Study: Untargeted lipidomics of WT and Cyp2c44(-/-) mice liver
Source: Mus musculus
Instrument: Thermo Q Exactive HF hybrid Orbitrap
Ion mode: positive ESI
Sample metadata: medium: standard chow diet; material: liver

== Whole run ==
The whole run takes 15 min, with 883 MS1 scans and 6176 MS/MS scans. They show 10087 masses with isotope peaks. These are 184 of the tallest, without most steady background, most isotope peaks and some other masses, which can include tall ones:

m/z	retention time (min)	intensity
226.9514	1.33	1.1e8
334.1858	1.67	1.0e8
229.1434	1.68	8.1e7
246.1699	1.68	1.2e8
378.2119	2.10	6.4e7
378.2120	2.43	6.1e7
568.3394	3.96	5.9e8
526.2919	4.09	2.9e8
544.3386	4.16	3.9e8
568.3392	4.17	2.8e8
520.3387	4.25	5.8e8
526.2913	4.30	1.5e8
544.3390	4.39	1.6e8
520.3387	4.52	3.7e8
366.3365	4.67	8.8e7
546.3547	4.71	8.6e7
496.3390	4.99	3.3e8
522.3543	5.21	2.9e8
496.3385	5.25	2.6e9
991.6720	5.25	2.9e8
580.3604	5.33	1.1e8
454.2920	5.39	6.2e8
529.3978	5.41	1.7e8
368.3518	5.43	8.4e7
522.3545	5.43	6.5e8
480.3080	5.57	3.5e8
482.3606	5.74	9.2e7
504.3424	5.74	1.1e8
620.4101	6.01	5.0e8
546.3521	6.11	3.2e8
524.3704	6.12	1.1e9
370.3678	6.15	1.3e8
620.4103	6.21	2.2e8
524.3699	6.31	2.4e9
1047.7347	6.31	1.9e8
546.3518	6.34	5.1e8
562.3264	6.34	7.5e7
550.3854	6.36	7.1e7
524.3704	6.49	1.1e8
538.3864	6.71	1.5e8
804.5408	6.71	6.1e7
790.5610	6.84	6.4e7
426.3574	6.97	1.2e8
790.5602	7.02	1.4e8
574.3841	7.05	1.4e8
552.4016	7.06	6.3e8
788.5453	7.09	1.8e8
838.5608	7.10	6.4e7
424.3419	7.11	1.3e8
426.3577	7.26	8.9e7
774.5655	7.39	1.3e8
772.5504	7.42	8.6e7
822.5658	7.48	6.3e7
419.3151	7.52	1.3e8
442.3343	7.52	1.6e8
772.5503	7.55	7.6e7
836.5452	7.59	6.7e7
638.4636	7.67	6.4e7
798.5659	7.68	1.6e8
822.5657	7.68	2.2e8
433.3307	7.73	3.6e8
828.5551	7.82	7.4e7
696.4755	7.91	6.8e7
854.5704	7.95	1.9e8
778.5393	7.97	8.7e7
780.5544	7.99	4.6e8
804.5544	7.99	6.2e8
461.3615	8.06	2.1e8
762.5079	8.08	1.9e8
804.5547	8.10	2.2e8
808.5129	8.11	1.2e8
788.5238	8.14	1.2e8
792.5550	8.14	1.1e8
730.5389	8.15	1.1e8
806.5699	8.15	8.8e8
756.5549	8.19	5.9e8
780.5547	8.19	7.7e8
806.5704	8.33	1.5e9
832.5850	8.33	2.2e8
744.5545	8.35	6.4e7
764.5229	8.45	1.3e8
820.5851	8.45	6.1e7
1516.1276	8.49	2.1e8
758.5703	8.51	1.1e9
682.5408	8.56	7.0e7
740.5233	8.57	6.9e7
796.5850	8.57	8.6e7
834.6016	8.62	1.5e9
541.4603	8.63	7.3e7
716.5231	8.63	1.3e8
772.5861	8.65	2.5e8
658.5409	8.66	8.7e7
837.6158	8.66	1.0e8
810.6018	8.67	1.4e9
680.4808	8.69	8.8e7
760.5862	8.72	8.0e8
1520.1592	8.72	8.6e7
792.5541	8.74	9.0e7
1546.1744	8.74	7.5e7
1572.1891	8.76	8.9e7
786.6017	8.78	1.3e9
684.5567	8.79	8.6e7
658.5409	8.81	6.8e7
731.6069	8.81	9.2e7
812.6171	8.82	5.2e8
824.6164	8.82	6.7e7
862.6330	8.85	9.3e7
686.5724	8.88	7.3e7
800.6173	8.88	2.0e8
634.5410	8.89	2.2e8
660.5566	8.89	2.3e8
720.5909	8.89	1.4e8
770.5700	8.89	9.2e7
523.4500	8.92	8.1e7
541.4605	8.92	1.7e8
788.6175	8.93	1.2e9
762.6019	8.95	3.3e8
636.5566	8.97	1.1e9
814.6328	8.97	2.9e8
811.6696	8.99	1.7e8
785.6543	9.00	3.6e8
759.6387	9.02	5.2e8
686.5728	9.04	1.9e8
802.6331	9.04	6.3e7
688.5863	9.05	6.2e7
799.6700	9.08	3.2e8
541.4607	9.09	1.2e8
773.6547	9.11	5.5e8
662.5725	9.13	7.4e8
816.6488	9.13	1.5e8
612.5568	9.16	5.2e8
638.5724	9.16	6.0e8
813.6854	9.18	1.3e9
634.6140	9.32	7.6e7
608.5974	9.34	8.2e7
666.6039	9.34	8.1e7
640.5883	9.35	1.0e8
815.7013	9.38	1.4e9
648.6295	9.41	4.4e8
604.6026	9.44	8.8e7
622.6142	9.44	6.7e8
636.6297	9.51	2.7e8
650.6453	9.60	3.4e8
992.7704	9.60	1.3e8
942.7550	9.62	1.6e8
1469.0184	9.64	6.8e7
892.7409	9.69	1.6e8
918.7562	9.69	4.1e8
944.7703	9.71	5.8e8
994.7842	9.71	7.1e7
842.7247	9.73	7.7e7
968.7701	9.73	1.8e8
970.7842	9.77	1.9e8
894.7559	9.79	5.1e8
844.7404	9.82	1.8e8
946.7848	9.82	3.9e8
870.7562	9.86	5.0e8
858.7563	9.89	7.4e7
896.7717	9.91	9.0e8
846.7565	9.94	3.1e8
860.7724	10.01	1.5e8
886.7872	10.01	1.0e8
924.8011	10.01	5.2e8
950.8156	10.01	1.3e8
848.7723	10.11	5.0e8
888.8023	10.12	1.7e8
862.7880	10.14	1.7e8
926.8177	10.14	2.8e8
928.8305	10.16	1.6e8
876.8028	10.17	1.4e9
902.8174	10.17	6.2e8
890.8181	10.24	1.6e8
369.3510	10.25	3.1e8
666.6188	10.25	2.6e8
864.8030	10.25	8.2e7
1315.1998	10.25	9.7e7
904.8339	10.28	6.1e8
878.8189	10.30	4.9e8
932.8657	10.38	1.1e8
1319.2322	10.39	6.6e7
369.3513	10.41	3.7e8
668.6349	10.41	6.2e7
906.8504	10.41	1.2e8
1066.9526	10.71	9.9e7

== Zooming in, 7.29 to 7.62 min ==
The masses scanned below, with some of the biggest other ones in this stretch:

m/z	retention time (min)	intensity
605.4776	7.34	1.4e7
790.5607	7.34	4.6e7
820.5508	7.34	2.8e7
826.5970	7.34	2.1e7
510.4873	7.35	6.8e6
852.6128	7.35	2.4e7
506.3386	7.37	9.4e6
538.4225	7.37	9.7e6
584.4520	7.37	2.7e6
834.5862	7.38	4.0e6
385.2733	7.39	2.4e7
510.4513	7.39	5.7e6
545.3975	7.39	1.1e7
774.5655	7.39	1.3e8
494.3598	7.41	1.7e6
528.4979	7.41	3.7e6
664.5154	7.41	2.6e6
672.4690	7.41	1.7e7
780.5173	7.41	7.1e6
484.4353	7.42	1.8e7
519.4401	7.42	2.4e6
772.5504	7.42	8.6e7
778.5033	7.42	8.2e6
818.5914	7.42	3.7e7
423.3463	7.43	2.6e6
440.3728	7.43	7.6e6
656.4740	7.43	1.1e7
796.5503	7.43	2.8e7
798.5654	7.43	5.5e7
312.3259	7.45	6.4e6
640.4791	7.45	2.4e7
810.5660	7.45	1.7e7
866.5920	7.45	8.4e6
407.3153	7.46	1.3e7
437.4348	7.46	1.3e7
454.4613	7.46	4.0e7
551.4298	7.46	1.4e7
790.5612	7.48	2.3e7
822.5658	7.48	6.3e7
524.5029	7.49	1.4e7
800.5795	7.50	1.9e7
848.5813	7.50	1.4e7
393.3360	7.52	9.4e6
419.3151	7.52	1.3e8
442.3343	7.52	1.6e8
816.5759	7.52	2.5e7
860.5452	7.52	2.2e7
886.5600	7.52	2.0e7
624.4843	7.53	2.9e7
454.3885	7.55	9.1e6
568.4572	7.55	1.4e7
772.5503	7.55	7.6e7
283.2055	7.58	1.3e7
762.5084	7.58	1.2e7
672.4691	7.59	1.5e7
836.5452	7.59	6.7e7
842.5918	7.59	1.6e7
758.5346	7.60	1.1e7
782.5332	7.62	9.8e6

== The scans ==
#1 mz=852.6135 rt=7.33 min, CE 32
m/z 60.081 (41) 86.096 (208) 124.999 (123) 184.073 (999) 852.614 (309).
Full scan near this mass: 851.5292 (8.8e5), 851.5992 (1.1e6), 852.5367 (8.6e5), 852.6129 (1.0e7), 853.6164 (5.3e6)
Likely the lipid PC 40:5;O (C48H86NO9P, [M+H]+). (p = 0.74).
Assigned peaks:
- 60.081 C3H10N+
- 86.096 C5H12N+
- 124.999 C2H6O4P+
- 184.073 C5H15NO4P+
- 852.614 C48H87NO9P+ precursor

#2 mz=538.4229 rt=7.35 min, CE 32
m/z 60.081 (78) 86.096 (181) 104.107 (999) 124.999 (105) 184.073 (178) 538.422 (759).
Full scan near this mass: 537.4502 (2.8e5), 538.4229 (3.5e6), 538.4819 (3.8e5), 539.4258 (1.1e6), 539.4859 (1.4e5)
Likely formula C28H60NO6P ([M+H]+, ion C28H61NO6P+). (p = 0.88). Class: Glycerophospholipids.
Assigned peaks:
- 60.081 C3H10N+
- 86.096 C5H12N+
- 104.107 C5H14NO+
- 124.999 C2H6O4P+
- 184.073 C5H15NO4P+
- 538.422 C28H61NO6P+ precursor

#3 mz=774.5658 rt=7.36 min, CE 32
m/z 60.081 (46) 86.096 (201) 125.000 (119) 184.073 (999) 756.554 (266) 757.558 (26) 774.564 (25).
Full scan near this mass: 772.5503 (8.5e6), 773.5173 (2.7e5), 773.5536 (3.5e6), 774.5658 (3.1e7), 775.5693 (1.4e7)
Likely formula C42H80NO9P ([M+H]+, ion C42H81NO9P+). (p = 0.86). Class: Glycerophospholipids.
Assigned peaks:
- 60.081 C3H10N+
- 86.096 C5H12N+
- 125.000 C2H6O4P+
- 184.073 C5H15NO4P+
- 756.554 C42H79NO8P+ (loss of H2O)
- 774.564 C42H81NO9P+ precursor

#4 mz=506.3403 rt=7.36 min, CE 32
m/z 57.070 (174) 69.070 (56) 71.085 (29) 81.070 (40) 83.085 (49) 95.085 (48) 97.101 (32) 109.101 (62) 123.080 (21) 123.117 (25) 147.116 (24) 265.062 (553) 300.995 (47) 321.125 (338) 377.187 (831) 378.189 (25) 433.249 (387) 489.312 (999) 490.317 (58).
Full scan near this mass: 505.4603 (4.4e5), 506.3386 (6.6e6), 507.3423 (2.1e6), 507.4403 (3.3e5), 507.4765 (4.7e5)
Tentatively bis(2,4-ditert-butylphenyl) methyl phosphate, COP(=O)(Oc1ccc(C(C)(C)C)cc1C(C)(C)C)Oc1ccc(C(C)(C)C)cc1C(C)(C)C (C29H45O4P, [M+NH4]+). (p = 0.61).
Assigned peaks:
- 57.070 C4H9+
- 69.070 C5H9+
- 83.085 C6H11+
- 95.085 C7H11+
- 109.101 C8H13+
- 265.062 C13H14O4P+
- 321.125 C17H22O4P+
- 377.187 C21H30O4P+
- 433.249 C25H38O4P+ (loss of C4H11N)
- 489.312 C29H46O4P+ (loss of NH3)
Chance of each structure for C29H45O4P [M+NH4]+:
- bis(2,4-ditert-butylphenyl) methyl phosphate, COP(=O)(Oc1ccc(C(C)(C)C)cc1C(C)(C)C)Oc1ccc(C(C)(C)C)cc1C(C)(C)C, p=0.61
- not listed, p=0.39

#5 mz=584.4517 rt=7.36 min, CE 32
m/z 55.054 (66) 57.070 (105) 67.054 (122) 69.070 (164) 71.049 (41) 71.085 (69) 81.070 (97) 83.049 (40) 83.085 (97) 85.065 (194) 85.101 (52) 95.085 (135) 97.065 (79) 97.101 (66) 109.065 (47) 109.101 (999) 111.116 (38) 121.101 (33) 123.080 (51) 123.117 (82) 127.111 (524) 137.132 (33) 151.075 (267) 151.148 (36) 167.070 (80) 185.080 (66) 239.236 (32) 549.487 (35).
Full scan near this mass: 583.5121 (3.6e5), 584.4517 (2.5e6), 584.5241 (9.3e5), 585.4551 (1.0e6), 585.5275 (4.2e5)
Best ion formula, uncertain: C33H62NO7+. (p = 0.53).
Assigned peaks:
- 55.054 C4H7+
- 57.070 C4H9+
- 67.054 C5H7+
- 69.070 C5H9+
- 71.049 C4H7O+
- 71.085 C5H11+
- 81.070 C6H9+
- 83.085 C6H11+
- 85.065 C5H9O+
- 85.101 C6H13+
- 95.085 C7H11+
- 97.065 C6H9O+
- 97.101 C7H13+
- 109.065 C7H9O+
- 109.101 C8H13+
- 127.111 C8H15O+
- 151.075 C9H11O2+
- 167.070 C9H11O3+
- 185.080 C9H13O4+

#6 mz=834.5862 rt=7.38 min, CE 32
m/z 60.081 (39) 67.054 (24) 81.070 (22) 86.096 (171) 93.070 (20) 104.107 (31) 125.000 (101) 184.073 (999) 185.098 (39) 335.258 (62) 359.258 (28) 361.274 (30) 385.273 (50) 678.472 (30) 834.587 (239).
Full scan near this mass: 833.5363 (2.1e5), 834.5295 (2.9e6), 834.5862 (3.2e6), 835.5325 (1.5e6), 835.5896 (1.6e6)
A weak lead: PC 36:2;O3, C44H84NO11P, [M+H]+. (p = 0.51).
Assigned peaks:
- 86.096 C5H12N+
- 125.000 C2H6O4P+
- 184.073 C5H15NO4P+
- 335.258 C21H35O3+
- 834.587 C44H85NO11P+ precursor

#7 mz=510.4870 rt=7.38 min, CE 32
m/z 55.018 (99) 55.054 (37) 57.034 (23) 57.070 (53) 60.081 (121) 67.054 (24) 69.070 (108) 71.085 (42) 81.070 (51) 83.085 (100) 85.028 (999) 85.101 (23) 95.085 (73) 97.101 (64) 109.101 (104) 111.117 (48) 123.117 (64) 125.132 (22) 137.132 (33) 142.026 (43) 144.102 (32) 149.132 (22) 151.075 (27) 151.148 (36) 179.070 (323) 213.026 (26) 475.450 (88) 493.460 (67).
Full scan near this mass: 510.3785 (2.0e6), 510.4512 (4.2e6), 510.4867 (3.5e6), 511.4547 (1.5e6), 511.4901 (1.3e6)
The ion is C32H64NO3+. This scan alone may not settle the call. (p = 0.90) The spectrum may be mixed.
Assigned peaks:
- 55.018 C3H3O+
- 57.070 C4H9+
- 69.070 C5H9+
- 71.085 C5H11+
- 81.070 C6H9+
- 83.085 C6H11+
- 85.028 C4H5O2+
- 95.085 C7H11+
- 97.101 C7H13+
- 109.101 C8H13+
- 111.117 C8H15+
- 475.450 C32H59O2+ (loss of H2O + NH3)
- 493.460 C32H61O3+ (loss of NH3)

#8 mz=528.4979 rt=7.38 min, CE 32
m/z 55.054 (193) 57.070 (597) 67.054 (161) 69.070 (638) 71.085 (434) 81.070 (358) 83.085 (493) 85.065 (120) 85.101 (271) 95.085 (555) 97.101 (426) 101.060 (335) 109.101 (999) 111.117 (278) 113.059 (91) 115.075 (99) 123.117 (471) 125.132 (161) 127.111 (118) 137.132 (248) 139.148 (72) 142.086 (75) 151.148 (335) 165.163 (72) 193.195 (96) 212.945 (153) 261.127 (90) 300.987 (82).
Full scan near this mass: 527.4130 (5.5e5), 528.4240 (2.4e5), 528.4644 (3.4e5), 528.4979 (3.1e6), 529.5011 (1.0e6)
Best ion formula, uncertain: C32H66NO4+. Another ion of the same compound would help confirm this. (p = 0.67).
Assigned peaks:
- 55.054 C4H7+
- 57.070 C4H9+
- 67.054 C5H7+
- 69.070 C5H9+
- 71.085 C5H11+
- 81.070 C6H9+
- 83.085 C6H11+
- 85.065 C5H9O+
- 85.101 C6H13+
- 95.085 C7H11+
- 97.101 C7H13+
- 101.060 C5H9O2+
- 109.101 C8H13+
- 111.117 C8H15+
- 113.059 C6H9O2+
- 115.075 C6H11O2+
- 125.132 C9H17+
- 127.111 C8H15O+
- 137.132 C10H17+
- 139.148 C10H19+
- 142.086 C7H12NO2+
- 151.148 C11H19+
- 165.163 C12H21+
- 193.195 C14H25+

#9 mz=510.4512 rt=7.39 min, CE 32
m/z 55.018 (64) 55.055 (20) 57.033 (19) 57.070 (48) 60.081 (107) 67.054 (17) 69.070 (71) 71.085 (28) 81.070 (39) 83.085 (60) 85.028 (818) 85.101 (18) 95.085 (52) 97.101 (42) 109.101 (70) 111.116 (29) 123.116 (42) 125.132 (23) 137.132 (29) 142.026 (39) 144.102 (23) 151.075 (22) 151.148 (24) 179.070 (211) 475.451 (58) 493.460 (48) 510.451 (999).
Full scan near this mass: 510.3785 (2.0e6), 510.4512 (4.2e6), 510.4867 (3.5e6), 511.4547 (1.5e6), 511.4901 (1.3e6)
Best ion formula, uncertain: C31H60NO4+. (p = 0.89) Class: Fatty Acyls. The spectrum may be mixed.
Assigned peaks:
- 55.018 C3H3O+
- 57.070 C4H9+
- 60.081 C3H10N+
- 69.070 C5H9+
- 81.070 C6H9+
- 83.085 C6H11+
- 85.028 C4H5O2+
- 95.085 C7H11+
- 97.101 C7H13+
- 109.101 C8H13+
- 179.070 C10H11O3+
- 510.451 C31H60NO4+ precursor

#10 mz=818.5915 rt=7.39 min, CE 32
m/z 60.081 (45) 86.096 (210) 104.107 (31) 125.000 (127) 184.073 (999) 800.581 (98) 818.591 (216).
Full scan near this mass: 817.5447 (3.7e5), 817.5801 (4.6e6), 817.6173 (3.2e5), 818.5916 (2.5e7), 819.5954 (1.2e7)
A weak lead: PC 36:2;O2, C44H84NO10P, [M+H]+. (p = 0.68).
Assigned peaks:
- 60.081 C3H10N+
- 86.096 C5H12N+
- 125.000 C2H6O4P+
- 184.073 C5H15NO4P+
- 800.581 C44H83NO9P+ (loss of H2O)
- 818.591 C44H85NO10P+ precursor

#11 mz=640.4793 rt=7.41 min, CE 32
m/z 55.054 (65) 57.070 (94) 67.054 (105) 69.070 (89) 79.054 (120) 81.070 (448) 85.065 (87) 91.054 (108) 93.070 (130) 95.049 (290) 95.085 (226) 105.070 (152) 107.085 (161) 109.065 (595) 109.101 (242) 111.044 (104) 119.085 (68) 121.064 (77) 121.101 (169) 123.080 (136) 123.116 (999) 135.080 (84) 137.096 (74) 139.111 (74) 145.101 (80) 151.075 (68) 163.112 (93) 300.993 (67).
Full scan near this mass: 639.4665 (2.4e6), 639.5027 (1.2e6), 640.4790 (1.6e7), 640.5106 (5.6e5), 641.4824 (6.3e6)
Likely formula C36H62O8 ([M+NH4]+, ion C36H66NO8+). (p = 0.84).
Assigned peaks:
- 55.054 C4H7+
- 57.070 C4H9+
- 67.054 C5H7+
- 69.070 C5H9+
- 79.054 C6H7+
- 81.070 C6H9+
- 85.065 C5H9O+
- 91.054 C7H7+
- 93.070 C7H9+
- 95.049 C6H7O+
- 95.085 C7H11+
- 105.070 C8H9+
- 107.085 C8H11+
- 109.065 C7H9O+
- 109.101 C8H13+
- 111.044 C6H7O2+
- 119.085 C9H11+
- 121.064 C8H9O+
- 135.080 C9H11O+
- 137.096 C9H13O+
- 139.111 C9H15O+
- 145.101 C11H13+
- 151.075 C9H11O2+
- 163.112 C11H15O+

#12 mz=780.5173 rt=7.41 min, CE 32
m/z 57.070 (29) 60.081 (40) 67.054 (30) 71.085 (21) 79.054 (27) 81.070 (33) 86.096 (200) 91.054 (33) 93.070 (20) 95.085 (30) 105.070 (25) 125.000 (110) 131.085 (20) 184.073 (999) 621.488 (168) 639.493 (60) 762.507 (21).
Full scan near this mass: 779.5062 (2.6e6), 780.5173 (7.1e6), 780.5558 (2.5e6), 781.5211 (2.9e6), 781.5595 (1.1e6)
The ion is C43H75NO9P+. (p = 0.93). Class: Glycerophospholipids. This scan alone may not settle the call.
Assigned peaks:
- 86.096 C5H12N+
- 125.000 C2H6O4P+
- 184.073 C5H15NO4P+

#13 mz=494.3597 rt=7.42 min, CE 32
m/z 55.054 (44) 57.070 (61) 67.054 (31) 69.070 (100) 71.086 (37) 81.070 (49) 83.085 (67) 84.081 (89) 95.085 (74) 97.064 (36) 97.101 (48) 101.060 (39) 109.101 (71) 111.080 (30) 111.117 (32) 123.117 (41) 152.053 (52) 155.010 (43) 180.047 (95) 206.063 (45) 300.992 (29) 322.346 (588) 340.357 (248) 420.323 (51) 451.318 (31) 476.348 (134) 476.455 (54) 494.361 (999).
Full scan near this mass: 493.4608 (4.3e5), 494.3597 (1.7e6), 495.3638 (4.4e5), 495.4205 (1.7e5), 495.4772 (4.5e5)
Likely formula C25H52NO6P ([M+H]+, ion C25H53NO6P+). (p = 0.83). Class: Glycerophospholipids.
Assigned peaks:
- 55.054 C4H7+
- 57.070 C4H9+
- 67.054 C5H7+
- 69.070 C5H9+
- 71.086 C5H11+
- 81.070 C6H9+
- 83.085 C6H11+
- 84.081 C5H10N+
- 95.085 C7H11+
- 97.064 C6H9O+
- 97.101 C7H13+
- 101.060 C5H9O2+
- 109.101 C8H13+
- 111.080 C7H11O+
- 111.117 C8H15+
- 155.010 C3H8O5P+
- 322.346 C22H44N+
- 340.357 C22H46NO+
- 420.323 C22H47NO4P+ (loss of C3H6O2)
- 451.318 C23H48O6P+ (loss of C2H5N)
- 476.348 C25H51NO5P+ (loss of H2O)
- 494.361 C25H53NO6P+ precursor

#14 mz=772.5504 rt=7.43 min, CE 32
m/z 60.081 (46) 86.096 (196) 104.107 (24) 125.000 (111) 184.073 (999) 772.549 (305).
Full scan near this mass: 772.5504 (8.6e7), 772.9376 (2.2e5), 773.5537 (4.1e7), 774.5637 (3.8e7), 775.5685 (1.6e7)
Likely the lipid PC 34:3;O (C42H78NO9P, [M+H]+). (p = 0.87).
Assigned peaks:
- 60.081 C3H10N+
- 86.096 C5H12N+
- 125.000 C2H6O4P+
- 184.073 C5H15NO4P+
- 772.549 C42H79NO9P+ precursor

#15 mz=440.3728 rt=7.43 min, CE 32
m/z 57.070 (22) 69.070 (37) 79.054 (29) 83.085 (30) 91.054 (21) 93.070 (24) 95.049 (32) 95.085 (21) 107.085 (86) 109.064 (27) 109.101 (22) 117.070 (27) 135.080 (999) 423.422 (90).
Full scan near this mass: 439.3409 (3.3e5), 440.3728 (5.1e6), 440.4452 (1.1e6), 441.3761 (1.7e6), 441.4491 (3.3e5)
Best ion formula, uncertain: C26H50NO4+. (p = 0.59).
Assigned peaks:
- 107.085 C8H11+
- 135.080 C9H11O+

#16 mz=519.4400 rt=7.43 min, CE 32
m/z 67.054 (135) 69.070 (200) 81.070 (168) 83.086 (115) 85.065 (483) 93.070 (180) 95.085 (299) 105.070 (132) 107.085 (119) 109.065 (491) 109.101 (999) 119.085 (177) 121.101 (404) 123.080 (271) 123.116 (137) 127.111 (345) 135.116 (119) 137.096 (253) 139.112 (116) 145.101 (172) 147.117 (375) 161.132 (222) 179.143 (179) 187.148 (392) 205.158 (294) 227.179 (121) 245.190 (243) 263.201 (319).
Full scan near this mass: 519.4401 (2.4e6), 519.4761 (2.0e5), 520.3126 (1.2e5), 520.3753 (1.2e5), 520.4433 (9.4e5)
Best ion formula, uncertain: C33H59O4+. (p = 0.53).
Assigned peaks:
- 67.054 C5H7+
- 69.070 C5H9+
- 81.070 C6H9+
- 83.086 C6H11+
- 85.065 C5H9O+
- 93.070 C7H9+
- 95.085 C7H11+
- 105.070 C8H9+
- 107.085 C8H11+
- 109.065 C7H9O+
- 109.101 C8H13+
- 119.085 C9H11+
- 127.111 C8H15O+
- 135.116 C10H15+
- 137.096 C9H13O+
- 139.112 C9H15O+
- 145.101 C11H13+
- 147.117 C11H15+
- 161.132 C12H17+
- 179.143 C12H19O+
- 187.148 C14H19+
- 205.158 C14H21O+
- 227.179 C17H23+
- 245.190 C17H25O+
- 263.201 C17H27O2+

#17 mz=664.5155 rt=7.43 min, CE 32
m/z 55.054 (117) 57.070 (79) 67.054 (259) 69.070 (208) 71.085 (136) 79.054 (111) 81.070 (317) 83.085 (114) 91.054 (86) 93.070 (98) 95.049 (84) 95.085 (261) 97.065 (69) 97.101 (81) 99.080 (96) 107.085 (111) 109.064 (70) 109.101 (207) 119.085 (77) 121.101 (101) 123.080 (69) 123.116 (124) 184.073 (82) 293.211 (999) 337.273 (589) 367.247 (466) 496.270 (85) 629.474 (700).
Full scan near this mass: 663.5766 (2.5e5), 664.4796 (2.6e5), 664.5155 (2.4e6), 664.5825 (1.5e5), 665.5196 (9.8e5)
Best ion formula, uncertain: C39H70NO7+.
Assigned peaks:
- 55.054 C4H7+
- 57.070 C4H9+
- 67.054 C5H7+
- 69.070 C5H9+
- 71.085 C5H11+
- 79.054 C6H7+
- 81.070 C6H9+
- 83.085 C6H11+
- 91.054 C7H7+
- 93.070 C7H9+
- 95.049 C6H7O+
- 95.085 C7H11+
- 97.065 C6H9O+
- 97.101 C7H13+
- 99.080 C6H11O+
- 107.085 C8H11+
- 109.064 C7H9O+
- 109.101 C8H13+
- 119.085 C9H11+
- 293.211 C18H29O3+
- 337.273 C21H37O3+
- 367.247 C21H35O5+
- 629.474 C39H65O6+ (loss of H2O + NH3)

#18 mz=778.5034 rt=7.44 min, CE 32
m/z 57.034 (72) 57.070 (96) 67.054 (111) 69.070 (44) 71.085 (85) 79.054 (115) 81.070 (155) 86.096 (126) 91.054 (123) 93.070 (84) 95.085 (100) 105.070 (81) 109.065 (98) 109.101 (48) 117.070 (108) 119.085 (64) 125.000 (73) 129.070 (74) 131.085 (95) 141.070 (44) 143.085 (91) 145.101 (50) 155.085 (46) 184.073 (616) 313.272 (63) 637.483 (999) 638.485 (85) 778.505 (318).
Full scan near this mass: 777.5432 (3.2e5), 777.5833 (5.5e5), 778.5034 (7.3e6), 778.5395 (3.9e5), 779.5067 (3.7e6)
Best ion formula, uncertain: C43H73NO9P+. (p = 0.90). Class: Glycerophospholipids. This scan alone may not settle the call.
Assigned peaks:
- 57.034 C3H5O+
- 57.070 C4H9+
- 67.054 C5H7+
- 69.070 C5H9+
- 71.085 C5H11+
- 79.054 C6H7+
- 81.070 C6H9+
- 86.096 C5H12N+
- 91.054 C7H7+
- 93.070 C7H9+
- 95.085 C7H11+
- 105.070 C8H9+
- 109.065 C7H9O+
- 109.101 C8H13+
- 117.070 C9H9+
- 119.085 C9H11+
- 125.000 C2H6O4P+
- 129.070 C10H9+
- 131.085 C10H11+
- 141.070 C11H9+
- 143.085 C11H11+
- 145.101 C11H13+
- 155.085 C12H11+
- 184.073 C5H15NO4P+
- 313.272 C19H37O3+
- 637.483 C41H65O5+
- 778.505 C43H73NO9P+ precursor

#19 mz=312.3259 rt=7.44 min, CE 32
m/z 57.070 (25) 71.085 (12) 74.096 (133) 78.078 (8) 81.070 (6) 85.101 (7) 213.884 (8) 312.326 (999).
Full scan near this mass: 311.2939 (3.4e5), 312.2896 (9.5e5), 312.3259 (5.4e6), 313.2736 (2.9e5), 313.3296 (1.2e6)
[M+H]+ of C20H41NO; a weak lead is N,N-diethylhexadecanamide, CCCCCCCCCCCCCCCC(=O)N(CC)CC or something close to it. (p = 0.69). Class: Fatty Acyls.
Assigned peaks:
- 57.070 C4H9+
- 71.085 C5H11+
- 74.096 C4H12N+
- 81.070 C6H9+
- 85.101 C6H13+
- 312.326 C20H42NO+ precursor

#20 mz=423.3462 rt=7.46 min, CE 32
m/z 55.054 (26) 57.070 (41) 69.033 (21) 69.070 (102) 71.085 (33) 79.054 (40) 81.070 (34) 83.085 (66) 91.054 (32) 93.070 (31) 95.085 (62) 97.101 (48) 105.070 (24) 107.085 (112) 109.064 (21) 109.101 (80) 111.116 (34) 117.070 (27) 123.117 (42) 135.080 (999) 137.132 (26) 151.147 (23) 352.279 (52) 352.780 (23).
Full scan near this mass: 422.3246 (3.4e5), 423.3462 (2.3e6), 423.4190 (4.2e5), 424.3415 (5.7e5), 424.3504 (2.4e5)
Best ion formula, uncertain: C26H47O4+. (p = 0.69).
Assigned peaks:
- 57.070 C4H9+
- 69.070 C5H9+
- 83.085 C6H11+
- 95.085 C7H11+
- 97.101 C7H13+
- 107.085 C8H11+
- 109.101 C8H13+
- 135.080 C9H11O+

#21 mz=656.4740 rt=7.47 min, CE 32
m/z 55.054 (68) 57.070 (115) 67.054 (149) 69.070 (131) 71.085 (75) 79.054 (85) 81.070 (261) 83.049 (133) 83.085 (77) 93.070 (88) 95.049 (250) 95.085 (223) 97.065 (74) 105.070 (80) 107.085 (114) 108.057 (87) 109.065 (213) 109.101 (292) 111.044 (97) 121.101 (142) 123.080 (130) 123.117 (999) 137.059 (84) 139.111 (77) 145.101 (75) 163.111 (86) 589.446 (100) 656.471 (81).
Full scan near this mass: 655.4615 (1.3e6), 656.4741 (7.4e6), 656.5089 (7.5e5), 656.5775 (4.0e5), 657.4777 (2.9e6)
Likely formula C36H62O9 ([M+NH4]+, ion C36H66NO9+). (p = 0.70).
Assigned peaks:
- 55.054 C4H7+
- 57.070 C4H9+
- 67.054 C5H7+
- 69.070 C5H9+
- 71.085 C5H11+
- 79.054 C6H7+
- 81.070 C6H9+
- 83.049 C5H7O+
- 83.085 C6H11+
- 93.070 C7H9+
- 95.049 C6H7O+
- 95.085 C7H11+
- 97.065 C6H9O+
- 105.070 C8H9+
- 107.085 C8H11+
- 109.065 C7H9O+
- 109.101 C8H13+
- 111.044 C6H7O2+
- 137.059 C8H9O2+
- 139.111 C9H15O+
- 145.101 C11H13+
- 163.111 C11H15O+
- 656.471 C36H66NO9+ precursor

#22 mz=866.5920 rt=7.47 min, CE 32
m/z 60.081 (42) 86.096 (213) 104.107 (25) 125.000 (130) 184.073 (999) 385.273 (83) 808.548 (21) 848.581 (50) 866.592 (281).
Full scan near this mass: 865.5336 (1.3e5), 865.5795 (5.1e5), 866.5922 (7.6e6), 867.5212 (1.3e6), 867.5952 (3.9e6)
A weak lead: PC 40:6;O2, C48H84NO10P, [M+H]+. (p = 0.69).
Assigned peaks:
- 60.081 C3H10N+
- 86.096 C5H12N+
- 125.000 C2H6O4P+
- 184.073 C5H15NO4P+
- 848.581 C48H83NO9P+ (loss of H2O)
- 866.592 C48H85NO10P+ precursor

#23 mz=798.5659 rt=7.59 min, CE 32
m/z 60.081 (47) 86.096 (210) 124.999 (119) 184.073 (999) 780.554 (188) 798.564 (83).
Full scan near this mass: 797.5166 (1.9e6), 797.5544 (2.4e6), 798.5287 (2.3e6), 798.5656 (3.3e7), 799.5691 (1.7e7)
[M+H]+ of PC 36:4;O, C44H80NO9P. (p = 0.93).
Assigned peaks:
- 60.081 C3H10N+
- 86.096 C5H12N+
- 124.999 C2H6O4P+
- 184.073 C5H15NO4P+
- 780.554 C44H79NO8P+ (loss of H2O)
- 798.564 C44H81NO9P+ precursor

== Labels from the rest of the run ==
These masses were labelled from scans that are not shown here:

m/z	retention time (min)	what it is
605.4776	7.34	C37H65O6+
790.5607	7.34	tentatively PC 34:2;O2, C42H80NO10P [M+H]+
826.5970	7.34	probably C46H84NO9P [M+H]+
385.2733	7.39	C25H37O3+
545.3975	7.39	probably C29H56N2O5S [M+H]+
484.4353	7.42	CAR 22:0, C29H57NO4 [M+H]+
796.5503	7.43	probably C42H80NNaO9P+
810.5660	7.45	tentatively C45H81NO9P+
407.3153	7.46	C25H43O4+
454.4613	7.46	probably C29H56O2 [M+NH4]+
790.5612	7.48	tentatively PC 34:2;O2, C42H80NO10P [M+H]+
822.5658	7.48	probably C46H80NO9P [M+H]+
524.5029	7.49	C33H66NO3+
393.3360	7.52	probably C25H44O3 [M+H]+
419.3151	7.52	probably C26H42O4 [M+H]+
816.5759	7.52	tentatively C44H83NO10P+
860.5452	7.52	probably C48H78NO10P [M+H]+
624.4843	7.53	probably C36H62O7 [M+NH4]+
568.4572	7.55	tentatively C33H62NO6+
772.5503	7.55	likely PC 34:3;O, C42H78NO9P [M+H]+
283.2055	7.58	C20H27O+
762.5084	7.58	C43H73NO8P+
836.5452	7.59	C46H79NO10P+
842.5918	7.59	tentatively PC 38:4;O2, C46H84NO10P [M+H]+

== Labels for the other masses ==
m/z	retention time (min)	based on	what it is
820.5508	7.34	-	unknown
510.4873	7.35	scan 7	probably C32H64NO3+ (the spectrum may be mixed)
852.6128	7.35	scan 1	likely PC 40:5;O, C48H86NO9P [M+H]+
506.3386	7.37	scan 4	tentatively bis(2,4-ditert-butylphenyl) methyl phosphate, C29H45O4P [M+NH4]+, usually a lab contaminant
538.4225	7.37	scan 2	probably C28H60NO6P [M+H]+
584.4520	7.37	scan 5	tentatively C33H62NO7+
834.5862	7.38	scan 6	tentatively PC 36:2;O3, C44H84NO11P [M+H]+
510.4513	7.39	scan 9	tentatively C31H60NO4+ (the spectrum may be mixed)
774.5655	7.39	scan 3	probably C42H80NO9P [M+H]+
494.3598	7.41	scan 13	probably C25H52NO6P [M+H]+
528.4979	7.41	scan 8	tentatively C32H66NO4+
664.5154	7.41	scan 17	tentatively C39H70NO7+
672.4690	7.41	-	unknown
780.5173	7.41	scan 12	probably C43H75NO9P+
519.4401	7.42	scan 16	tentatively C33H59O4+
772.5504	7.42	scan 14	likely PC 34:3;O, C42H78NO9P [M+H]+
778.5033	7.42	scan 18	tentatively C43H73NO9P+
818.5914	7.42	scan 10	tentatively PC 36:2;O2, C44H84NO10P [M+H]+
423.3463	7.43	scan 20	tentatively C26H47O4+
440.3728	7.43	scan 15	tentatively C26H50NO4+
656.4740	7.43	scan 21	probably C36H62O9 [M+NH4]+
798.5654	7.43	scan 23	PC 36:4;O, C44H80NO9P [M+H]+
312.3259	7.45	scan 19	tentatively N,N-diethylhexadecanamide or an isomer, C20H41NO [M+H]+, usually a lab contaminant
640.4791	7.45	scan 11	probably C36H62O8 [M+NH4]+
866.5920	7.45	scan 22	tentatively PC 40:6;O2, C48H84NO10P [M+H]+
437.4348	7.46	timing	probably [M+H]+ of the molecule that gives 454.4613 (C29H56O2)
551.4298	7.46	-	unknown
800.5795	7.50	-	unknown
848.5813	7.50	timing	probably [M+H-H2O]+ of the molecule that gives 866.5920 (tentatively PC 40:6;O2)
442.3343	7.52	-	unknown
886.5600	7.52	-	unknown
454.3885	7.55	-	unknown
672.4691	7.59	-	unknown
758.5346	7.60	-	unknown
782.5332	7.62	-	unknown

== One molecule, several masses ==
- At 7.45 min, 2 masses probably come from one molecule, tentatively PC 40:6;O2 (C48H84NO10P): 866.5920 [M+H]+ and 848.5813 [M+H-H2O]+.
- At 7.46 min, 2 masses probably come from one molecule, C29H56O2: 454.4613 [M+NH4]+ and 437.4348 [M+H]+.